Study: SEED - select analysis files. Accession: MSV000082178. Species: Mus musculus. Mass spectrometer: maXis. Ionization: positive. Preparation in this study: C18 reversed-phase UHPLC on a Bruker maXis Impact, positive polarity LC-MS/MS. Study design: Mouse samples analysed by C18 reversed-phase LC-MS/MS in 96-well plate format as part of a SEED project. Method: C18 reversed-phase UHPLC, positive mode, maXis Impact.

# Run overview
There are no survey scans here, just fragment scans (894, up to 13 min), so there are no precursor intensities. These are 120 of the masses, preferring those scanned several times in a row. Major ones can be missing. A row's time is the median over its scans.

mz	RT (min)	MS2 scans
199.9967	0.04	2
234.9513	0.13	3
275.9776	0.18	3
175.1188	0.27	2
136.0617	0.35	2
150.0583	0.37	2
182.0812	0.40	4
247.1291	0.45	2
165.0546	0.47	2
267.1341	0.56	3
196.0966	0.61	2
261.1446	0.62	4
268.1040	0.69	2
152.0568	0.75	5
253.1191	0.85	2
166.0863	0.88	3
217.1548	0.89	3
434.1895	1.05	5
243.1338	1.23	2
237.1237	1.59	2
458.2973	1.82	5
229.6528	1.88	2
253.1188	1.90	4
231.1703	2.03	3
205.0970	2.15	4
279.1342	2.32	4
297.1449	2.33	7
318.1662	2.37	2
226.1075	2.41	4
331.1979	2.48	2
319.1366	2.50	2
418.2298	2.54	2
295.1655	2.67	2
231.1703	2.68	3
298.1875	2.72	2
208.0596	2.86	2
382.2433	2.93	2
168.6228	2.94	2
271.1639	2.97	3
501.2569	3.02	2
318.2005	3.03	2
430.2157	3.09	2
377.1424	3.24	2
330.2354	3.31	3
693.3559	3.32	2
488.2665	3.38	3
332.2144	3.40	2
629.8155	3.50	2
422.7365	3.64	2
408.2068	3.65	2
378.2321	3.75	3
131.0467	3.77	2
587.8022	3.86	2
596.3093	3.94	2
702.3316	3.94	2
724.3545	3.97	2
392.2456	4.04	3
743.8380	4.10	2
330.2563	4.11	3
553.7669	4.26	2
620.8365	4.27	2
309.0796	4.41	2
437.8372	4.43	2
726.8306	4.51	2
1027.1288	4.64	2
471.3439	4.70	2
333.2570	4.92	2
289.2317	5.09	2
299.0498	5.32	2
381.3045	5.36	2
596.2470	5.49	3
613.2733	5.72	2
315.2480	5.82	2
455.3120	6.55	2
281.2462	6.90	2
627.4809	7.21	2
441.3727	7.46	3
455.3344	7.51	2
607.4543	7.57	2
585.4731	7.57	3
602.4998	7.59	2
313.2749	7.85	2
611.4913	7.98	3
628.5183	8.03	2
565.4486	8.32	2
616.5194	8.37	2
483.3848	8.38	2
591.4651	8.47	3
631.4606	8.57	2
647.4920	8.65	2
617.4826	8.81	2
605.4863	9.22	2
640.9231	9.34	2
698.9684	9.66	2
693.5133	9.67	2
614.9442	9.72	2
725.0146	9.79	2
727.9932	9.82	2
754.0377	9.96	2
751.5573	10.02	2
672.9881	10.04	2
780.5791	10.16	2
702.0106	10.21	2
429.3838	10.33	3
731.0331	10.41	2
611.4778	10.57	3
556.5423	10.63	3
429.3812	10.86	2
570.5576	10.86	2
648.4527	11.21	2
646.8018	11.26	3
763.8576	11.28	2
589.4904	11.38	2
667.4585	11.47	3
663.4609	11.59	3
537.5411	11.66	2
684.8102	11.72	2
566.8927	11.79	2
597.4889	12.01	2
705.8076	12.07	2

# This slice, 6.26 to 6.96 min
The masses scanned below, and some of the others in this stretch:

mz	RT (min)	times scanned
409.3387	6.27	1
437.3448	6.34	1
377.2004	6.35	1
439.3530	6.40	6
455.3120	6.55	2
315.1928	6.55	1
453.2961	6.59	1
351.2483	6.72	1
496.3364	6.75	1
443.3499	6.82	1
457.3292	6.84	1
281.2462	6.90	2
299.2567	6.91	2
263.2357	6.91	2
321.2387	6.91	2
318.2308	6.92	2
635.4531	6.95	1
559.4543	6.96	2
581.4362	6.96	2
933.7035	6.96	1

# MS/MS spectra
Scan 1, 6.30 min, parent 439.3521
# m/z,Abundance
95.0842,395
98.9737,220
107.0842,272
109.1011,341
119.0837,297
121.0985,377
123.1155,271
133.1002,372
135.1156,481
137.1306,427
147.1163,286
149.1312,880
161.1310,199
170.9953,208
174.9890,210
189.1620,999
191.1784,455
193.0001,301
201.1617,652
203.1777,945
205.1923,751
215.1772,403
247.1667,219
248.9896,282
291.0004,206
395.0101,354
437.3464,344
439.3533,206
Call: Composition C30H47O2+; not identified further. Class: Prenol lipids.
Peak formulas, by exact mass: 95.0842 C7H11+; 107.0842 C8H11+; 109.1011 C8H13+; 123.1155 C9H15+; 133.1002 C10H13+; 135.1156 C10H15+; 147.1163 C11H15+; 149.1312 C11H17+; 161.1310 C12H17+; 189.1620 C14H21+; 191.1784 C14H23+; 201.1617 C15H21+; 203.1777 C15H23+; 215.1772 C16H23+; 247.1667 C16H23O2+
Possible structures (probability): 0.12 Katonic acid, CC1(C(=O)O)CCC2(C)CCC3(C)C(=CCC4C5(C)CCC(O)C(C)(C)C5CCC43C)C2C1 as [M+H-H2O]+; 0.08 Betulinic Acid, C=C(C)C1CCC2(C(=O)O)CCC3(C)C(CCC4C5(C)CCC(O)C(C)(C)C5CCC43C)C12 as [M+H-H2O]+; 0.08 Oleanolic acid, CC1(C)CCC2(C(=O)O)CCC3(C)C(=CCC4C5(C)CCC(O)C(C)(C)C5CCC43C)C2C1 as [M+H-H2O]+; 0.05 Ursolic acid, CC1CCC2(C(=O)O)CCC3(C)C(=CCC4C5(C)CCC(O)C(C)(C)C5CCC43C)C2C1C as [M+H-H2O]+; 0.03 CC1(C)CCC2(C(=O)O)CCC3(C)C(CC=C4C5(C)CC=CC(C)(C)C5CCC43C)C2C1 as [M+H]+; 0.64 none of these

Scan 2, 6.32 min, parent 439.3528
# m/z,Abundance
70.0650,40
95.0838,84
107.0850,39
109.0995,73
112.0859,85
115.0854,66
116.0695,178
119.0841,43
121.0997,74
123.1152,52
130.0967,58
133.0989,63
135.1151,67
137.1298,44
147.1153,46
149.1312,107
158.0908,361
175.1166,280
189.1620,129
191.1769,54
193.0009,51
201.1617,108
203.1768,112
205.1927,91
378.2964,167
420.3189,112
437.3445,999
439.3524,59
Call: Ion formula probably C30H47O2+. A better scan would help confirm this.

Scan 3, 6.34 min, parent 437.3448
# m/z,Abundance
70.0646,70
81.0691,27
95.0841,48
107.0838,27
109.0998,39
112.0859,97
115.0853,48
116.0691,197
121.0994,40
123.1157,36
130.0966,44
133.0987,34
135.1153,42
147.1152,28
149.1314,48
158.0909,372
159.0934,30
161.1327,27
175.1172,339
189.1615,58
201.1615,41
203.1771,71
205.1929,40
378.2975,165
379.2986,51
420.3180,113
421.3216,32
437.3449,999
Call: Likely the lipid FA 18:2 amide of arginine (C24H44N4O3, [M+H]+).
Peak formulas, by exact mass: 70.0646 C4H8N+; 81.0691 C6H9+; 95.0841 C7H11+; 109.0998 C8H13+; 112.0859 C5H10N3+; 115.0853 C5H11N2O+; 121.0994 C9H13+; 123.1157 C9H15+; 130.0966 C5H12N3O+; 135.1153 C10H15+; 147.1152 C11H15+; 149.1314 C11H17+; 158.0909 C6H12N3O2+; 161.1327 C12H17+; 175.1172 C6H15N4O2+; 201.1615 C15H21+; 203.1771 C15H23+; 205.1929 C15H25+; 378.2975 C23H40NO3+ (CH5N3 lost); 420.3180 C24H42N3O3+ (NH3 lost); 437.3449 C24H45N4O3+ (precursor)

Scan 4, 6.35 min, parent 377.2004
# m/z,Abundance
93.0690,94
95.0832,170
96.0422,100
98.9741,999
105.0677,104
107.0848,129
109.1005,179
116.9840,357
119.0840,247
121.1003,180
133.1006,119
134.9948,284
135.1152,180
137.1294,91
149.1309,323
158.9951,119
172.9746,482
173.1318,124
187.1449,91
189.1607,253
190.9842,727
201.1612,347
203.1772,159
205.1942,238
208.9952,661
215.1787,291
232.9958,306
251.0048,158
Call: By mass alone: 133.1006 C10H13+, 109.1005 C8H13+. No formula scored well. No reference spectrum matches.

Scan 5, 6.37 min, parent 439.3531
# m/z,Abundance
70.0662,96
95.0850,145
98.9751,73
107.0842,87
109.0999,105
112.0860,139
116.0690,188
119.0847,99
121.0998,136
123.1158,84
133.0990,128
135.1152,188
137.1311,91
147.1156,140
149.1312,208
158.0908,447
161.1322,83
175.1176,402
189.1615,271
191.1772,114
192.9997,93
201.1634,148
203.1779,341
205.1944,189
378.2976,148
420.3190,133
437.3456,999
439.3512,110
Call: Composition C30H47O2+; not identified further.

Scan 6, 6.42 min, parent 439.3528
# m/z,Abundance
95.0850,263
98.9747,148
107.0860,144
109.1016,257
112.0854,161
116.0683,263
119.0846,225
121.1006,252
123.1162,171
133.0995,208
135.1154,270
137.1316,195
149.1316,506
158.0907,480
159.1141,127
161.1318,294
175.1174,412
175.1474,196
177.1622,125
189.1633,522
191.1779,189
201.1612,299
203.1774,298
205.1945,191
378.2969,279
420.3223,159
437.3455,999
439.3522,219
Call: By mass alone: 161.1318 C12H17+, 123.1162 C9H15+, 121.1006 C9H13+, 109.1016 C8H13+, 107.0860 C8H11+, 95.0850 C7H11+. No formula scored well. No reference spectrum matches.

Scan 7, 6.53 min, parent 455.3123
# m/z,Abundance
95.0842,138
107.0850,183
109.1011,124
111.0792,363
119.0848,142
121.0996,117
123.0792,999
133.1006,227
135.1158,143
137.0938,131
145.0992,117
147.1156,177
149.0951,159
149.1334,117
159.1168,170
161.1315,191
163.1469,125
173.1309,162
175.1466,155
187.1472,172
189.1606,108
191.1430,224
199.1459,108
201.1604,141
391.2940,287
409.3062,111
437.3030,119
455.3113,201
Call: Likely formula C29H42O4 ([M+H]+, ion C29H43O4+).
Peak formulas, by exact mass: 95.0842 C7H11+; 107.0850 C8H11+; 109.1011 C8H13+; 111.0792 C7H11O+; 119.0848 C9H11+; 121.0996 C9H13+; 123.0792 C8H11O+; 133.1006 C10H13+; 135.1158 C10H15+; 147.1156 C11H15+; 149.0951 C10H13O+; 149.1334 C11H17+; 159.1168 C12H15+; 161.1315 C12H17+; 163.1469 C12H19+; 173.1309 C13H17+; 175.1466 C13H19+; 187.1472 C14H19+; 191.1430 C13H19O+; 199.1459 C15H19+; 409.3062 C28H41O2+ (CH2O2 lost); 437.3030 C29H41O3+ (H2O lost); 455.3113 C29H43O4+ (precursor)

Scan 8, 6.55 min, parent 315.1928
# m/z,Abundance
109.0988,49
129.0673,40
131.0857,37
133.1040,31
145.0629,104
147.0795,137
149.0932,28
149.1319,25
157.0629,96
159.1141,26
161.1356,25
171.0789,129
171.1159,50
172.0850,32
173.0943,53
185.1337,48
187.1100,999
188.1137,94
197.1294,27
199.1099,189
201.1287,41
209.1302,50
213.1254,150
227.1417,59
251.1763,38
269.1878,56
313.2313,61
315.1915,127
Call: Putatively 1,4a-dimethyl-9-oxo-7-propan-2-yl-3,4,10,10a-tetrahydro-2H-phenanthrene-1-carboxylic acid (C20H26O3, [M+H]+): CC(C)c1ccc2c(c1)C(=O)CC1C(C)(C(=O)O)CCCC21C.
Peak formulas, by exact mass: 131.0857 C10H11+; 147.0795 C10H11O+; 171.0789 C12H11O+; 171.1159 C13H15+; 173.0943 C12H13O+; 187.1100 C13H15O+; 199.1099 C14H15O+; 209.1302 C16H17+; 213.1254 C15H17O+; 227.1417 C16H19O+ (C4H8O2 lost); 269.1878 C19H25O+ (CH2O2 lost); 315.1915 C20H27O3+ (precursor)

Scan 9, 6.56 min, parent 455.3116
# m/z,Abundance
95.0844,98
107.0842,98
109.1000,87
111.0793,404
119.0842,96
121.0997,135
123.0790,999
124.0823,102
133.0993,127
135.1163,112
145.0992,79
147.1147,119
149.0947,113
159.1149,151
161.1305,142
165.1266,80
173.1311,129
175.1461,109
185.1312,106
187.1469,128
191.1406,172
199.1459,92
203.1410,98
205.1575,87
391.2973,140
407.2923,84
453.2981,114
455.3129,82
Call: Likely formula C29H42O4 ([M+H]+, ion C29H43O4+).
Peak formulas, by exact mass: 95.0844 C7H11+; 107.0842 C8H11+; 109.1000 C8H13+; 111.0793 C7H11O+; 119.0842 C9H11+; 121.0997 C9H13+; 123.0790 C8H11O+; 135.1163 C10H15+; 149.0947 C10H13O+; 165.1266 C11H17O+; 173.1311 C13H17+; 175.1461 C13H19+; 185.1312 C14H17+; 187.1469 C14H19+; 199.1459 C15H19+; 203.1410 C14H19O+; 205.1575 C14H21O+; 391.2973 C28H39O+ (CH2O2 + H2O lost); 407.2923 C28H39O2+ (CH4O2 lost); 455.3129 C29H43O4+ (precursor)

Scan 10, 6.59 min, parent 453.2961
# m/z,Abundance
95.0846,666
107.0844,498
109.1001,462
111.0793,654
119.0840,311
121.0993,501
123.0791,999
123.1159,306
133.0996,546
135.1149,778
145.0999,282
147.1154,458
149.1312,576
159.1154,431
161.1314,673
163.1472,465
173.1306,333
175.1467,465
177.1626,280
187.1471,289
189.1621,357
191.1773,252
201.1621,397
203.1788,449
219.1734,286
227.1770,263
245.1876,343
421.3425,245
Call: Ion formula probably C29H41O4+.
Peak formulas, by exact mass: 95.0846 C7H11+; 107.0844 C8H11+; 109.1001 C8H13+; 111.0793 C7H11O+; 119.0840 C9H11+; 123.0791 C8H11O+; 123.1159 C9H15+; 133.0996 C10H13+; 145.0999 C11H13+; 147.1154 C11H15+; 149.1312 C11H17+; 159.1154 C12H15+; 161.1314 C12H17+; 163.1472 C12H19+; 173.1306 C13H17+; 175.1467 C13H19+; 177.1626 C13H21+; 187.1471 C14H19+; 189.1621 C14H21+; 191.1773 C14H23+; 201.1621 C15H21+; 203.1788 C15H23+; 219.1734 C15H23O+; 227.1770 C17H23+; 245.1876 C17H25O+

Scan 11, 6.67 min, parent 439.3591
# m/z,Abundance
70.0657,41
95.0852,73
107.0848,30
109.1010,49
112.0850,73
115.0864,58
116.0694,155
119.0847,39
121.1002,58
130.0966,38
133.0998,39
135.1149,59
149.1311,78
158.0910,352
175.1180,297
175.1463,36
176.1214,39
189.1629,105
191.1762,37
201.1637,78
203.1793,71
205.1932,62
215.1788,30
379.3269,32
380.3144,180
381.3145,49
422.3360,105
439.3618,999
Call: Likely formula C24H46N4O3 ([M+H]+, ion C24H47N4O3+).
Peak formulas, by exact mass: 70.0657 C4H8N+; 95.0852 C7H11+; 107.0848 C8H11+; 109.1010 C8H13+; 115.0864 C5H11N2O+; 116.0694 C5H10NO2+; 119.0847 C9H11+; 121.1002 C9H13+; 130.0966 C5H12N3O+; 133.0998 C10H13+; 149.1311 C11H17+; 158.0910 C6H12N3O2+; 175.1180 C6H15N4O2+; 175.1463 C13H19+; 189.1629 C14H21+; 191.1762 C9H23N2O2+; 201.1637 C15H21+; 203.1793 C15H23+; 205.1932 C15H25+; 215.1788 C16H23+; 380.3144 C23H42NO3+ (CH5N3 lost); 422.3360 C24H44N3O3+ (NH3 lost); 439.3618 C24H47N4O3+ (precursor)

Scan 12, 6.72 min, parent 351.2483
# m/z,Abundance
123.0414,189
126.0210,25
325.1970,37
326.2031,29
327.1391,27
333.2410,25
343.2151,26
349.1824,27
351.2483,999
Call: Ion formula probably C19H36NaO4+. This ion alone may not settle the call.
Peak formulas, by exact mass: 123.0414 C5H8NaO2+; 333.2410 C19H34NaO3+ (H2O lost); 351.2483 C19H36NaO4+ (precursor)

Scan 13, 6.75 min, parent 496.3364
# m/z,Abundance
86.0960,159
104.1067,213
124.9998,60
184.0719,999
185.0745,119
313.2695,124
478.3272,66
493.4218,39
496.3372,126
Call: LPC 16:0, C24H50NO7P, [M+H]+; lysophosphatidylcholine by its class-specific fragments. The spectrum gives chain length, not branching or attachment site.
Peak formulas, by exact mass: 86.0960 C5H12N+; 104.1067 C5H14NO+; 124.9998 C2H6O4P+; 184.0719 C5H15NO4P+; 478.3272 C24H49NO6P+ (H2O lost); 496.3372 C24H51NO7P+ (precursor)

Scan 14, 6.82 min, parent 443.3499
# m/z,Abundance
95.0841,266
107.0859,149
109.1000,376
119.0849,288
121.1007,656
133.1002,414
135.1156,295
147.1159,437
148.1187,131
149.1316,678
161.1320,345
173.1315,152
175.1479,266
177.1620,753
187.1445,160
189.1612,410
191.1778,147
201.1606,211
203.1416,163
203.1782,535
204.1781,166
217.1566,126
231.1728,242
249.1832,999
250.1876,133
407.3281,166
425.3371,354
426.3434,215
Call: Likely formula C29H46O3 ([M+H]+, ion C29H47O3+).
Peak formulas, by exact mass: 95.0841 C7H11+; 107.0859 C8H11+; 109.1000 C8H13+; 119.0849 C9H11+; 121.1007 C9H13+; 133.1002 C10H13+; 135.1156 C10H15+; 147.1159 C11H15+; 149.1316 C11H17+; 161.1320 C12H17+; 173.1315 C13H17+; 175.1479 C13H19+; 177.1620 C13H21+; 191.1778 C14H23+; 203.1416 C14H19O+; 203.1782 C15H23+; 217.1566 C15H21O+; 231.1728 C16H23O+; 249.1832 C16H25O2+; 407.3281 C29H43O+ (2 H2O lost); 425.3371 C29H45O2+ (H2O lost)

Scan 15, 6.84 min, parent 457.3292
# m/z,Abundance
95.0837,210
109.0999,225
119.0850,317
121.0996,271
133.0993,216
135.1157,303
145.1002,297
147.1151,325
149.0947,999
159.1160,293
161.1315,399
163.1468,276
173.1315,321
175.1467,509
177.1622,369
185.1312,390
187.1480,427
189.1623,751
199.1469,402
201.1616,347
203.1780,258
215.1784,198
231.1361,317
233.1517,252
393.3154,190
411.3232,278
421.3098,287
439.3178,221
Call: Likely formula C29H44O4 ([M+H]+, ion C29H45O4+).
Peak formulas, by exact mass: 109.0999 C8H13+; 119.0850 C9H11+; 121.0996 C9H13+; 135.1157 C10H15+; 145.1002 C11H13+; 147.1151 C11H15+; 149.0947 C10H13O+; 159.1160 C12H15+; 161.1315 C12H17+; 163.1468 C12H19+; 173.1315 C13H17+; 175.1467 C13H19+; 177.1622 C13H21+; 185.1312 C14H17+; 187.1480 C14H19+; 189.1623 C14H21+; 199.1469 C15H19+; 201.1616 C15H21+; 203.1780 C15H23+; 215.1784 C16H23+; 231.1361 C15H19O2+; 233.1517 C15H21O2+; 393.3154 C28H41O+ (CH2O2 + H2O lost); 411.3232 C28H43O2+ (CH2O2 lost); 421.3098 C29H41O2+ (2 H2O lost); 439.3178 C29H43O3+ (H2O lost)
Possible structures for C29H44O4 [M+H]+ (probability): 0.09 30-Norhederagenin, C=C1CCC2(C(=O)O)CCC3(C)C(=CCC4C5(C)CCC(O)C(C)(CO)C5CCC43C)C2C1; 0.04 CC(C)=CCCC1=C2C(CC3(C)C2CC(O)C2C4(C)CCC(O)C(C)C4CCC23C)OC1=O; 0.87 none of these

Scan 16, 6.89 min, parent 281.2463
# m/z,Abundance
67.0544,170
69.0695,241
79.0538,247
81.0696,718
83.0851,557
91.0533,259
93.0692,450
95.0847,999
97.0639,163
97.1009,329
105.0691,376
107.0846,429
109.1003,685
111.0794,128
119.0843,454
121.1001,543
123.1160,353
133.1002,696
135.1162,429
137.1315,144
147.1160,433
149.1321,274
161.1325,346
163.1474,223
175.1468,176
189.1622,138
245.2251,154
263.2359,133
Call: Composition C18H33O2+; not identified further.
Peak formulas, by exact mass: 67.0544 C5H7+; 69.0695 C5H9+; 79.0538 C6H7+; 81.0696 C6H9+; 83.0851 C6H11+; 91.0533 C7H7+; 93.0692 C7H9+; 95.0847 C7H11+; 97.0639 C6H9O+; 97.1009 C7H13+; 105.0691 C8H9+; 107.0846 C8H11+; 109.1003 C8H13+; 111.0794 C7H11O+; 119.0843 C9H11+; 121.1001 C9H13+; 123.1160 C9H15+; 133.1002 C10H13+; 135.1162 C10H15+; 137.1315 C10H17+; 147.1160 C11H15+; 149.1321 C11H17+; 163.1474 C12H19+; 245.2251 C18H29+ (2 H2O lost); 263.2359 C18H31O+ (H2O lost)

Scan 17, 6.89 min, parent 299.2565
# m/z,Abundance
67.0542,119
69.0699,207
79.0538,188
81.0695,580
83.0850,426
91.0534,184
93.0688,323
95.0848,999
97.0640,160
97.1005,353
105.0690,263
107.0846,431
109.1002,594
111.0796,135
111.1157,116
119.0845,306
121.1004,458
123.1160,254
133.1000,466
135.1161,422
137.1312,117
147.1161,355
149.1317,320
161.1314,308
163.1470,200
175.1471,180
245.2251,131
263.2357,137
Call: A weak lead: FA 18:1;O, C18H34O3, [M+H]+.
Peak formulas, by exact mass: 67.0542 C5H7+; 69.0699 C5H9+; 79.0538 C6H7+; 81.0695 C6H9+; 83.0850 C6H11+; 91.0534 C7H7+; 93.0688 C7H9+; 95.0848 C7H11+; 97.0640 C6H9O+; 97.1005 C7H13+; 105.0690 C8H9+; 107.0846 C8H11+; 109.1002 C8H13+; 111.0796 C7H11O+; 111.1157 C8H15+; 119.0845 C9H11+; 121.1004 C9H13+; 123.1160 C9H15+; 133.1000 C10H13+; 135.1161 C10H15+; 137.1312 C10H17+; 147.1161 C11H15+; 149.1317 C11H17+; 161.1314 C12H17+; 163.1470 C12H19+; 245.2251 C18H29+ (3 H2O lost); 263.2357 C18H31O+ (2 H2O lost)

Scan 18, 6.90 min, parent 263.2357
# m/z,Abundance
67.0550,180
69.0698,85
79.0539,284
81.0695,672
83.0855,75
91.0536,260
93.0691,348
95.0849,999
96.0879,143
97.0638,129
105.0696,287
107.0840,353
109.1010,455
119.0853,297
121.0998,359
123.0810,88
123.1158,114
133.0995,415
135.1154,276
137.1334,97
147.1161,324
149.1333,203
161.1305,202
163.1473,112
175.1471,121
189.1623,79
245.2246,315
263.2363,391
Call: Appears at about the same time as scan 17, and together they fit one molecule, C18H34O3, as [M+H]+ there and [M+H-2H2O]+ here. So this ion is probably C18H31O+.
Peak formulas, by exact mass: 67.0550 C5H7+; 69.0698 C5H9+; 79.0539 C6H7+; 81.0695 C6H9+; 83.0855 C6H11+; 91.0536 C7H7+; 93.0691 C7H9+; 95.0849 C7H11+; 97.0638 C6H9O+; 105.0696 C8H9+; 107.0840 C8H11+; 109.1010 C8H13+; 119.0853 C9H11+; 121.0998 C9H13+; 123.0810 C8H11O+; 123.1158 C9H15+; 133.0995 C10H13+; 135.1154 C10H15+; 137.1334 C10H17+; 147.1161 C11H15+; 149.1333 C11H17+; 163.1473 C12H19+; 175.1471 C13H19+ (C5H12O lost); 189.1623 C14H21+ (C4H10O lost); 245.2246 C18H29+ (H2O lost); 263.2363 C18H31O+ (precursor)

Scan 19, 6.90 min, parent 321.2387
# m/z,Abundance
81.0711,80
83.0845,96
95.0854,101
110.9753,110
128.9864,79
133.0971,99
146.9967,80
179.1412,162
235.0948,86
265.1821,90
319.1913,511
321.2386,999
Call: Appears at about the same time as scan 17, and together they fit one molecule, C18H34O3, as [M+H]+ there and [M+Na]+ here. That would make the ion C18H34NaO3+.

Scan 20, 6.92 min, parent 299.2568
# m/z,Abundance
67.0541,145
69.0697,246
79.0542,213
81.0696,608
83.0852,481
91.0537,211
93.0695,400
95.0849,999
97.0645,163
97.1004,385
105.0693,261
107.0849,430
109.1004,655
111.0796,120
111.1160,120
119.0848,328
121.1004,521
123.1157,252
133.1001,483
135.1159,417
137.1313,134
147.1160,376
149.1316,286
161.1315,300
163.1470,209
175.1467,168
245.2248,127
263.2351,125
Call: Composition C18H35O3+; not identified further.
Peak formulas, by exact mass: 67.0541 C5H7+; 69.0697 C5H9+; 79.0542 C6H7+; 81.0696 C6H9+; 83.0852 C6H11+; 91.0537 C7H7+; 93.0695 C7H9+; 95.0849 C7H11+; 97.0645 C6H9O+; 97.1004 C7H13+; 105.0693 C8H9+; 107.0849 C8H11+; 109.1004 C8H13+; 111.0796 C7H11O+; 111.1160 C8H15+; 119.0848 C9H11+; 121.1004 C9H13+; 123.1157 C9H15+; 133.1001 C10H13+; 135.1159 C10H15+; 137.1313 C10H17+; 147.1160 C11H15+; 149.1316 C11H17+; 161.1315 C12H17+; 163.1470 C12H19+; 245.2248 C18H29+ (3 H2O lost); 263.2351 C18H31O+ (2 H2O lost)

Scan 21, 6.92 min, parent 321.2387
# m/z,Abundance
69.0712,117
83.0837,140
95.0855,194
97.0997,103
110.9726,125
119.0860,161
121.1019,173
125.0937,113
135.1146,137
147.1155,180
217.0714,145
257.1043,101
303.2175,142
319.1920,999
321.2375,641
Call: Comes out with scan 17, and the two masses fit one molecule, C18H34O3, as [M+H]+ there and [M+Na]+ here. The ion is then C18H34NaO3+.

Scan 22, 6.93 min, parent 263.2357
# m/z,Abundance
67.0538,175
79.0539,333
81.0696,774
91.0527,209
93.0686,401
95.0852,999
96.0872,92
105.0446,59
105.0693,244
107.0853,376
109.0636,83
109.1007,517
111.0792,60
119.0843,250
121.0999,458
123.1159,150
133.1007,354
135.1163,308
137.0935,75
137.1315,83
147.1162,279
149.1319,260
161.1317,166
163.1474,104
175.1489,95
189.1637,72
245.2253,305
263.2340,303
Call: Elutes with scan 17, and the two masses fit one molecule, C18H34O3, as [M+H]+ there and [M+H-2H2O]+ here. So this ion is probably C18H31O+.
Peak formulas, by exact mass: 67.0538 C5H7+; 79.0539 C6H7+; 81.0696 C6H9+; 91.0527 C7H7+; 93.0686 C7H9+; 95.0852 C7H11+; 105.0693 C8H9+; 107.0853 C8H11+; 109.0636 C7H9O+; 109.1007 C8H13+; 111.0792 C7H11O+; 119.0843 C9H11+; 121.0999 C9H13+; 123.1159 C9H15+; 133.1007 C10H13+; 135.1163 C10H15+; 137.1315 C10H17+; 147.1162 C11H15+; 149.1319 C11H17+; 161.1317 C12H17+; 163.1474 C12H19+; 175.1489 C13H19+ (C5H12O lost); 189.1637 C14H21+ (C4H10O lost); 245.2253 C18H29+ (H2O lost); 263.2340 C18H31O+ (precursor)

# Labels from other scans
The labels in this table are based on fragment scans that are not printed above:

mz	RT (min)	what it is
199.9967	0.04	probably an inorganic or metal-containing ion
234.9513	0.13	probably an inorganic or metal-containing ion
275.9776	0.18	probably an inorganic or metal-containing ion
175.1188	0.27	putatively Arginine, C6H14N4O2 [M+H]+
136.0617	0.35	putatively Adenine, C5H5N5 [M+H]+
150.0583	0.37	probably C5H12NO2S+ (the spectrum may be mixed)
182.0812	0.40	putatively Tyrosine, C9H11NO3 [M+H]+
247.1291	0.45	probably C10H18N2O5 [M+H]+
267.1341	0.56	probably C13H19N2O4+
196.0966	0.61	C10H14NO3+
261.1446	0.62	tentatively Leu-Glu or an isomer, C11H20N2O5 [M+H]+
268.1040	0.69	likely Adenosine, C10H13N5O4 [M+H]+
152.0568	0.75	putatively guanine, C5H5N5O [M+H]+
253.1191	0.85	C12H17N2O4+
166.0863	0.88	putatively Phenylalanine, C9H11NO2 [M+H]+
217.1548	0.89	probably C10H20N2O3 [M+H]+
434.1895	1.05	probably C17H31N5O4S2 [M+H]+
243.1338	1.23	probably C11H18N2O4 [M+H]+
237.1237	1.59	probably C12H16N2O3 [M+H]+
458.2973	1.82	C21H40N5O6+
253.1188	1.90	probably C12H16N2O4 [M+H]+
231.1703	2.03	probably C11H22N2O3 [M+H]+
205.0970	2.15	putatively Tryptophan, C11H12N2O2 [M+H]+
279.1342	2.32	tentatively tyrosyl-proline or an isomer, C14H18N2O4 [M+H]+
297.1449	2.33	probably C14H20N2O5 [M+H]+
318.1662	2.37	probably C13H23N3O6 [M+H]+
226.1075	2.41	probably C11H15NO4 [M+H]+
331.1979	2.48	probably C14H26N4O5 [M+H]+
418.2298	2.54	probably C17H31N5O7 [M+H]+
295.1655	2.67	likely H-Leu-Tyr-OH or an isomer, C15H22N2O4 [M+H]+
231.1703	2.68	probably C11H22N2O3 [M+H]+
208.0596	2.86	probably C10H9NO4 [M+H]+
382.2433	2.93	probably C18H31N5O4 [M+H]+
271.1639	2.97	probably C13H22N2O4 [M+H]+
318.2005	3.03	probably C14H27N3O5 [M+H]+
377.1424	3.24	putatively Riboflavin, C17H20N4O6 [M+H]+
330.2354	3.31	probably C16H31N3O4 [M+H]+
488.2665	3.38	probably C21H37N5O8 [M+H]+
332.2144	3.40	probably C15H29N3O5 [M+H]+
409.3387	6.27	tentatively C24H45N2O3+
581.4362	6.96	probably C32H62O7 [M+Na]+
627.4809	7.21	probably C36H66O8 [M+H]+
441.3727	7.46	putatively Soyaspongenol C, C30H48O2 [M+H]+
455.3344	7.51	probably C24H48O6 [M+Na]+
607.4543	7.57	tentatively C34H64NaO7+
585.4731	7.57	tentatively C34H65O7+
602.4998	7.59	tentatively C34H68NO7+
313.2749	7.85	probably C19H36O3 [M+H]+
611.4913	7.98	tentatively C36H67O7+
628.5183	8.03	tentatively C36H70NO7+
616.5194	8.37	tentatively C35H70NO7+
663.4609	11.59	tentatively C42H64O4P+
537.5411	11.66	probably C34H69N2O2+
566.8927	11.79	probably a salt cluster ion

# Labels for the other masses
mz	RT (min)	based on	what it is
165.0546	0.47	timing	probably [M+H-NH3]+ of the molecule that gives 182.0812 (putatively Tyrosine)
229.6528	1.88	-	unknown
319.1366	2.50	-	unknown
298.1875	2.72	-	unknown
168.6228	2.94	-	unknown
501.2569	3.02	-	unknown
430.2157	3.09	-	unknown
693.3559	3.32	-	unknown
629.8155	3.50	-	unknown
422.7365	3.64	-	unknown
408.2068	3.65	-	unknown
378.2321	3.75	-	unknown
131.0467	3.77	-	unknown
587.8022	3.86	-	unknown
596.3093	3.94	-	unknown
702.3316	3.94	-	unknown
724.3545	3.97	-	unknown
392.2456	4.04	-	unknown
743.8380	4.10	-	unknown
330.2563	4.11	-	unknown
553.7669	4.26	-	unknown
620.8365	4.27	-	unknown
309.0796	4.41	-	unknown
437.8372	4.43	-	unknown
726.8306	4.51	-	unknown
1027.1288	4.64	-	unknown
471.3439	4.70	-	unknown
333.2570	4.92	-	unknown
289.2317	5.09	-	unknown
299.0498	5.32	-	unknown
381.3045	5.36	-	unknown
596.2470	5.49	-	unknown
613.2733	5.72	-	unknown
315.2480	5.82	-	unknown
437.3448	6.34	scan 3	likely FA 18:2 amide of arginine, C24H44N4O3 [M+H]+
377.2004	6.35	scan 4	unknown
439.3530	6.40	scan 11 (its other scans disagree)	probably C24H46N4O3 [M+H]+
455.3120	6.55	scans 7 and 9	probably C29H42O4 [M+H]+
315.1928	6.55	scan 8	putatively 1,4a-dimethyl-9-oxo-7-propan-2-yl-3,4,10,10a-tetrahydro-2H-phenanthrene-1-carboxylic acid, C20H26O3 [M+H]+
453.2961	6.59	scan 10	tentatively C29H41O4+
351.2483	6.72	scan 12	tentatively C19H36NaO4+
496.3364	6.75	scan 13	LPC 16:0, C24H50NO7P [M+H]+
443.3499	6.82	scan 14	probably C29H46O3 [M+H]+
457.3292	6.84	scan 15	probably C29H44O4 [M+H]+
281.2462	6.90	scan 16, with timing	probably [M+H-H2O]+ of the molecule that gives 299.2567 (tentatively FA 18:1;O)
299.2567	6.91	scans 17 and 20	tentatively FA 18:1;O, C18H34O3 [M+H]+
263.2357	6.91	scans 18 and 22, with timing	probably [M+H-2H2O]+ of the molecule that gives 299.2567 (tentatively FA 18:1;O)
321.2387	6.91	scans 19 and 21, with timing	probably [M+Na]+ of the molecule that gives 299.2567 (tentatively FA 18:1;O)
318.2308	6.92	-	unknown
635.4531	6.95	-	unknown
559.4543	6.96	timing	probably [M+H]+ of the molecule that gives 581.4362 (C32H62O7)
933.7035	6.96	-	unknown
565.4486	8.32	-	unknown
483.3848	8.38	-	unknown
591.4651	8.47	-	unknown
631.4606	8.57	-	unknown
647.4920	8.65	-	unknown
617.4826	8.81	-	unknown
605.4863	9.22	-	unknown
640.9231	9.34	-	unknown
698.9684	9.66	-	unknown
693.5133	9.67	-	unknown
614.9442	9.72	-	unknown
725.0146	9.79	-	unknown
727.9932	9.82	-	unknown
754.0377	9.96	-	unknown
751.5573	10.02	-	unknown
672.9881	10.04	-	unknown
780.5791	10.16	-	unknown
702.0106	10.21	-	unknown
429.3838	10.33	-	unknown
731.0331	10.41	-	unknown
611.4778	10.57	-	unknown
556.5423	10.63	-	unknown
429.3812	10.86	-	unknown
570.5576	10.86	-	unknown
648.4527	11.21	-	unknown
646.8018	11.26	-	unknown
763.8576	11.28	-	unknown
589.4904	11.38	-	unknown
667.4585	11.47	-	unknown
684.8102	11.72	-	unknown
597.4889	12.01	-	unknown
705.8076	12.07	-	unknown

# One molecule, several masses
- At 0.40 min, 2 masses probably come from one molecule, putatively Tyrosine (C9H11NO3): 182.0812 [M+H]+ and 165.0546 [M+H-NH3]+.
- At 6.91 min, 4 masses probably come from one molecule, tentatively FA 18:1;O (C18H34O3): 299.2567 [M+H]+, 321.2387 [M+Na]+, 281.2462 [M+H-H2O]+ and 263.2357 [M+H-2H2O]+.
- At 6.96 min, 2 masses probably come from one molecule, C32H62O7: 581.4362 [M+Na]+ and 559.4543 [M+H]+.